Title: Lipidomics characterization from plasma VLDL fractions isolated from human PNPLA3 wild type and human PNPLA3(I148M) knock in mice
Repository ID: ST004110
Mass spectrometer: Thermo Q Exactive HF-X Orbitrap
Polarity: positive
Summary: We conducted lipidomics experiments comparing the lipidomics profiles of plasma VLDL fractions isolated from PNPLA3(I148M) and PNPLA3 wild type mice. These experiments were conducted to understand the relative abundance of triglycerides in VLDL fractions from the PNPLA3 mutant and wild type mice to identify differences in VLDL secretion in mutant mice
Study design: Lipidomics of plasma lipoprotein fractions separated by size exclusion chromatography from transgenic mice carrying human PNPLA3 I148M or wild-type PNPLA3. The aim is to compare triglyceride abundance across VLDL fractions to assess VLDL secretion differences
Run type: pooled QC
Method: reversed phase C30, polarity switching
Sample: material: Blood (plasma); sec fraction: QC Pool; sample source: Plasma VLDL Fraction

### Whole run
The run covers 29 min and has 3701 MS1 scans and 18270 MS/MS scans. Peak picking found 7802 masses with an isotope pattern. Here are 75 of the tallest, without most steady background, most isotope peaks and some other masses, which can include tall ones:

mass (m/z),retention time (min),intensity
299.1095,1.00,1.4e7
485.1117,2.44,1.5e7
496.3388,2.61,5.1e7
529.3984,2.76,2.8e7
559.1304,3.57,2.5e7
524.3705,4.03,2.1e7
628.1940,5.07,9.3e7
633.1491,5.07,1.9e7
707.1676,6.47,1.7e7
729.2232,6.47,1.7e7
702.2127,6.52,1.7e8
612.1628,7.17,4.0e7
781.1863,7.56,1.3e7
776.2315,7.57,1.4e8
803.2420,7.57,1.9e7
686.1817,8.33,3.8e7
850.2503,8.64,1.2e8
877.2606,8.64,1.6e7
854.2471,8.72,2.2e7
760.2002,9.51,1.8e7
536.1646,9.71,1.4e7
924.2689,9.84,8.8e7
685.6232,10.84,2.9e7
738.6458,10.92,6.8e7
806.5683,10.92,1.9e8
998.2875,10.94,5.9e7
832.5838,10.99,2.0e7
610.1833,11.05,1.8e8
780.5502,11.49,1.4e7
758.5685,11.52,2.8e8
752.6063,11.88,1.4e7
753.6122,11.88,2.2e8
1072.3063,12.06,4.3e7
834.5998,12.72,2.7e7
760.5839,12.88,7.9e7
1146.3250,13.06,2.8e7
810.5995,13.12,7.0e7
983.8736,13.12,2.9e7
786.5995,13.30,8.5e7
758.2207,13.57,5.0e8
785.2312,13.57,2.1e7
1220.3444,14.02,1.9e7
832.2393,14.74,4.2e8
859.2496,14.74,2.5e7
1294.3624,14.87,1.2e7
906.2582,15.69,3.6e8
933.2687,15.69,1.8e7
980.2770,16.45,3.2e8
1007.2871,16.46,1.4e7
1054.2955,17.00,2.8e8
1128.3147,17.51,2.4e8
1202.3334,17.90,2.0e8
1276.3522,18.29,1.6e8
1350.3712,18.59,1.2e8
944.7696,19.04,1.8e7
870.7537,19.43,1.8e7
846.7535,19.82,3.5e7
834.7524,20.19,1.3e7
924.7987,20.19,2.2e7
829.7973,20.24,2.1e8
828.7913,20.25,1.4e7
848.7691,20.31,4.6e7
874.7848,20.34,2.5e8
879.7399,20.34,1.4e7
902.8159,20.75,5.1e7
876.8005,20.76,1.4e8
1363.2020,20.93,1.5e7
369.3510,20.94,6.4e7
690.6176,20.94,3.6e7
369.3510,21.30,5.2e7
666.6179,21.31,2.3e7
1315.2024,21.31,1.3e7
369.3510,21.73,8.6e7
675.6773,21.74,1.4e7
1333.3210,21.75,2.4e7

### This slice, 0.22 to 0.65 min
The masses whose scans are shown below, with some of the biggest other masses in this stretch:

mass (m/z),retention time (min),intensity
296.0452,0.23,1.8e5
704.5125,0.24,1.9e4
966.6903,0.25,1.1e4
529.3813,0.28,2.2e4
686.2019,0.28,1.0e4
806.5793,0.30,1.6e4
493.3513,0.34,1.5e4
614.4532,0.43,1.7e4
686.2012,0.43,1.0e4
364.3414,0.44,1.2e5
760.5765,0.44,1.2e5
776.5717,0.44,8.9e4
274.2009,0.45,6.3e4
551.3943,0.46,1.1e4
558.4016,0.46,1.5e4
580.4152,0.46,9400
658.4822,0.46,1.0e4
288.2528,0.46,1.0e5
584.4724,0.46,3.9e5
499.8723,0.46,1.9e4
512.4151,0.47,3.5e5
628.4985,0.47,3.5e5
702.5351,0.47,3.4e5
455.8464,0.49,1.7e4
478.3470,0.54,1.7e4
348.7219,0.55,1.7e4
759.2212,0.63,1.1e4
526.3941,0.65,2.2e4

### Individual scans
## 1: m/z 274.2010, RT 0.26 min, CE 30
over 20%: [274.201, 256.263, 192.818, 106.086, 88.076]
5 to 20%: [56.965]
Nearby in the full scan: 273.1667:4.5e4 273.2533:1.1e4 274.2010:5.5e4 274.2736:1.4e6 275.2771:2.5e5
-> Ion formula probably C14H28NO4+. This spectrum alone may not be enough to confirm it. The spectrum may be mixed.

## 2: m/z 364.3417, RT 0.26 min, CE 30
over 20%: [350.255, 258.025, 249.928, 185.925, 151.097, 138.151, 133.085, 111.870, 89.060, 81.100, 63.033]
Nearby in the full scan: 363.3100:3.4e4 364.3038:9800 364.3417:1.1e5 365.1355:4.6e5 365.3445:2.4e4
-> Ion formula probably C20H46NO4+. Some main peaks are unassigned, so the spectrum may be mixed.

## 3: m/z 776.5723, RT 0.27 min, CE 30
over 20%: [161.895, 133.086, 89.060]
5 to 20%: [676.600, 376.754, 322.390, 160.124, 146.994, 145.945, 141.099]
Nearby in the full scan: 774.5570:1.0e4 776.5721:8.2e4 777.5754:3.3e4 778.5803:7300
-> Low-mass fragments fit 133.086 C6H13O3+, 89.060 C4H9O2+. Possible markers: 133.086 (polyethylene glycol unit), 89.060 (polyethylene glycol unit). No confident formula. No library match.

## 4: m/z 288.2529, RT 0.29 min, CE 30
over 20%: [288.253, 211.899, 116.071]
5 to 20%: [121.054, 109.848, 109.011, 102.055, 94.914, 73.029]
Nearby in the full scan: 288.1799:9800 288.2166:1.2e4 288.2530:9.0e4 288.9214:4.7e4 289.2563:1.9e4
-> Ion formula probably C16H34NO3+. Some main peaks are unassigned, so the spectrum may be mixed.

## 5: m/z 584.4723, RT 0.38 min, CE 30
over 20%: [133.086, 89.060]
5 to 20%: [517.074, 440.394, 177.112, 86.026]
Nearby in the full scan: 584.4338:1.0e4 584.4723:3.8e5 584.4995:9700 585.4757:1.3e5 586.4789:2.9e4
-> [M+NH4]+ of C30H62O9; a weak lead is CCCCCCCCCCCCCCOCCOCCOCCOCCOCCOCCOCCOCCO or something close to it. (p = 0.52). Class: Organooxygen compounds.
Peak assignments: 177.112: C8H17O4+ | 133.086: C6H13O3+ | 89.060: C4H9O2+
Possible structures for C30H62O9 [M+NH4]+ (probability): 0.36 CCCCCCCCCCCCCCOCCOCCOCCOCCOCCOCCOCCOCCO | 0.64 not listed

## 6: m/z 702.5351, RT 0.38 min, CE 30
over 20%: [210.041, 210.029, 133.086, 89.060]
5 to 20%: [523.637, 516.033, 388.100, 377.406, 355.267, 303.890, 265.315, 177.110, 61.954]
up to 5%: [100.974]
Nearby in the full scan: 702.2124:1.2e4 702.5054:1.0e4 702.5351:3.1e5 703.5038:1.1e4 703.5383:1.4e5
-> Ion formula probably C35H76NO12+. (p = 0.74).
Peak assignments: 210.041: C9H8NO5+ | 133.086: C6H13O3+ | 89.060: C4H9O2+

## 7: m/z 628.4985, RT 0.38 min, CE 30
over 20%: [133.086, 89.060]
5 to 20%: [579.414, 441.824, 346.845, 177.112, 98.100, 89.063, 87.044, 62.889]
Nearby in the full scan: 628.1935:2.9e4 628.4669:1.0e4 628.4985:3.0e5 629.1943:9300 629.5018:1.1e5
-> [M+NH4]+ of C32H66O10; a weak lead is CCCCCCCCCCCCCCOCCOCCOCCOCCOCCOCCOCCOCCOCCO or something close to it. (p = 0.52). Class: Organooxygen compounds.
Peak assignments: 177.112: C8H17O4+ | 133.086: C6H13O3+ | 89.060: C4H9O2+ | 87.044: C4H7O2+
Possible structures for C32H66O10 [M+NH4]+ (probability): 0.37 CCCCCCCCCCCCCCOCCOCCOCCOCCOCCOCCOCCOCCOCCO | 0.63 not listed

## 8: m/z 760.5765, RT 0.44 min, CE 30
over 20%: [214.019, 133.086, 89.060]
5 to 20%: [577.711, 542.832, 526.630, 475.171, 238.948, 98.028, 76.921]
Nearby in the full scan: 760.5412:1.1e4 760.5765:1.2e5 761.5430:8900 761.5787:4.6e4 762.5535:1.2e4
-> Ion formula probably C38H82NO13+. (p = 0.55).
Peak assignments: 214.019: C4H8NO9+ | 133.086: C6H13O3+ | 89.060: C4H9O2+

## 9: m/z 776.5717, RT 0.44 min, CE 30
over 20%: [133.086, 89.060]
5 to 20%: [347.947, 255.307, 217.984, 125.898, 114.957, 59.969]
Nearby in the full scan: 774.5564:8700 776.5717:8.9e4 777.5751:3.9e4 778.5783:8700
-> Low-mass fragments fit 133.086 C6H13O3+, 89.060 C4H9O2+. Possible markers: 133.086 (polyethylene glycol unit), 89.060 (polyethylene glycol unit). No confident formula. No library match.

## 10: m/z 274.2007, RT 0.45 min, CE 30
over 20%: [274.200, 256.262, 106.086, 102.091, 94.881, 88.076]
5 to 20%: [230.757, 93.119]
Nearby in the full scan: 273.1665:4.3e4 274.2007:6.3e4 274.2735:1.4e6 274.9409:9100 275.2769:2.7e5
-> Ion formula probably C14H28NO4+. This spectrum alone may not be enough to confirm it. The spectrum may be mixed.

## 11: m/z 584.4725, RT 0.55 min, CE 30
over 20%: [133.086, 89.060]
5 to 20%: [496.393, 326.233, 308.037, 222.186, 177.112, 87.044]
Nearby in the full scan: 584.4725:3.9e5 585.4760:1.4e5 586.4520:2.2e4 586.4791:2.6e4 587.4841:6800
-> [M+NH4]+ of C30H62O9; a weak lead is CCCCCCCCCCCCCCOCCOCCOCCOCCOCCOCCOCCOCCO or something close to it. (p = 0.52).
Peak assignments: 222.186: C14H24NO+ | 177.112: C8H17O4+ | 133.086: C6H13O3+ | 89.060: C4H9O2+ | 87.044: C4H7O2+
Possible structures for C30H62O9 [M+NH4]+ (probability): 0.35 CCCCCCCCCCCCCCOCCOCCOCCOCCOCCOCCOCCOCCO | 0.65 not listed

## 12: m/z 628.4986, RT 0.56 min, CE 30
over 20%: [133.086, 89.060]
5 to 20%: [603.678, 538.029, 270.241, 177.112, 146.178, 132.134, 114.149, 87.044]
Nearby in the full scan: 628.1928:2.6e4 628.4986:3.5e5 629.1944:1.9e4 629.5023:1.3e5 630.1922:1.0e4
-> [M+NH4]+ of C32H66O10; a weak lead is CCCCCCCCCCCCCCOCCOCCOCCOCCOCCOCCOCCOCCOCCO or something close to it. (p = 0.52). Class: Organooxygen compounds.
Peak assignments: 177.112: C8H17O4+ | 133.086: C6H13O3+ | 89.060: C4H9O2+ | 87.044: C4H7O2+
Possible structures for C32H66O10 [M+NH4]+ (probability): 0.38 CCCCCCCCCCCCCCOCCOCCOCCOCCOCCOCCOCCOCCOCCO | 0.62 not listed

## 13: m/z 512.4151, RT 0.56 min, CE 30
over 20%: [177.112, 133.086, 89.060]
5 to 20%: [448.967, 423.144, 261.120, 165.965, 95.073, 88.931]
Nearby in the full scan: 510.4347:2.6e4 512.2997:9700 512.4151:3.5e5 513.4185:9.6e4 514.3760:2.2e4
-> C26H58NO8+; most likely C26H54O8 as [M+NH4]+. No structure assigned. (p = 0.92). Class: Organooxygen compounds.
Peak assignments: 177.112: C8H17O4+ | 133.086: C6H13O3+ | 89.060: C4H9O2+

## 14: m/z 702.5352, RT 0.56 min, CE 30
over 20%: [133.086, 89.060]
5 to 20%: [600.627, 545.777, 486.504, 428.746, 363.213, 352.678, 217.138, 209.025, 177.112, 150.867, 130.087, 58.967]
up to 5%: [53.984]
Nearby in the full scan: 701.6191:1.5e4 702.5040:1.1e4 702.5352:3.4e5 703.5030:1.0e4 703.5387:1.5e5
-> [M+NH4]+ of C35H72O12; a weak lead is CCCCCCCCCCCCCOCCOCCOCCOCCOCCOCCOCCOCCOCCOCCOCCO or something close to it. (p = 0.50). Class: Organooxygen compounds.
Peak assignments: 486.504: C34H64N+ | 177.112: C8H17O4+ | 133.086: C6H13O3+ | 89.060: C4H9O2+
Possible structures for C35H72O12 [M+NH4]+ (probability): 0.30 CCCCCCCCCCCCCOCCOCCOCCOCCOCCOCCOCCOCCOCCOCCOCCO | 0.03 CC(C)CCCCCCCCCCOCCOCCOCCOCCOCCOCCOCCOCCOCCOCCOCCO | 0.67 not listed

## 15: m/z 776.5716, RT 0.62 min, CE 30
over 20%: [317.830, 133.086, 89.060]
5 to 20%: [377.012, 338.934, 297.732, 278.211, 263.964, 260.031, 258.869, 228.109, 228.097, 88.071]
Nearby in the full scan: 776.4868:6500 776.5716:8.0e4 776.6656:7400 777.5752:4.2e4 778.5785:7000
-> Low-mass fragments fit 133.086 C6H13O3+, 89.060 C4H9O2+. Possible markers: 133.086 (polyethylene glycol unit), 89.060 (polyethylene glycol unit). No confident formula. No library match.

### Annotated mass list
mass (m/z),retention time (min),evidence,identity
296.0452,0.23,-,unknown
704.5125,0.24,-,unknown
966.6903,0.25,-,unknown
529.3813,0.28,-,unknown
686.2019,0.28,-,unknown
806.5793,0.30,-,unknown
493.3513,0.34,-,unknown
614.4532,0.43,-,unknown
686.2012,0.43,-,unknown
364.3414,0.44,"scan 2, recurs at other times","tentatively C20H46NO4+ (the spectrum may be mixed) (perhaps background, or a peak's tail)"
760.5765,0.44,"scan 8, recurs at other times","tentatively C38H82NO13+ (perhaps background, or a peak's tail)"
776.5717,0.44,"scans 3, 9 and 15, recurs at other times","unknown (perhaps background, or a peak's tail)"
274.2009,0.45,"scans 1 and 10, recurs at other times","tentatively C14H28NO4+ (the spectrum may be mixed) (perhaps background, or a peak's tail)"
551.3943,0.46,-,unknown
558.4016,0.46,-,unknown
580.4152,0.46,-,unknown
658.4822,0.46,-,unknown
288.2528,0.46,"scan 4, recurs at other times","tentatively C16H34NO3+ (the spectrum may be mixed) (perhaps background, or a peak's tail)"
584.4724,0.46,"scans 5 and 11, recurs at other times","tentatively CCCCCCCCCCCCCCOCCOCCOCCOCCOCCOCCOCCOCCO or an isomer, C30H62O9 [M+NH4]+, usually a lab contaminant (perhaps background, or a peak's tail)"
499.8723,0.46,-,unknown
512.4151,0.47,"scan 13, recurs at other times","probably C26H54O8 [M+NH4]+ (perhaps background, or a peak's tail)"
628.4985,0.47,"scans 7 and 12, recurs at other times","tentatively CCCCCCCCCCCCCCOCCOCCOCCOCCOCCOCCOCCOCCOCCO or an isomer, C32H66O10 [M+NH4]+, usually a lab contaminant (perhaps background, or a peak's tail)"
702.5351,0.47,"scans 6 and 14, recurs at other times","tentatively CCCCCCCCCCCCCOCCOCCOCCOCCOCCOCCOCCOCCOCCOCCOCCO or an isomer, C35H72O12 [M+NH4]+, usually a lab contaminant (perhaps background, or a peak's tail)"
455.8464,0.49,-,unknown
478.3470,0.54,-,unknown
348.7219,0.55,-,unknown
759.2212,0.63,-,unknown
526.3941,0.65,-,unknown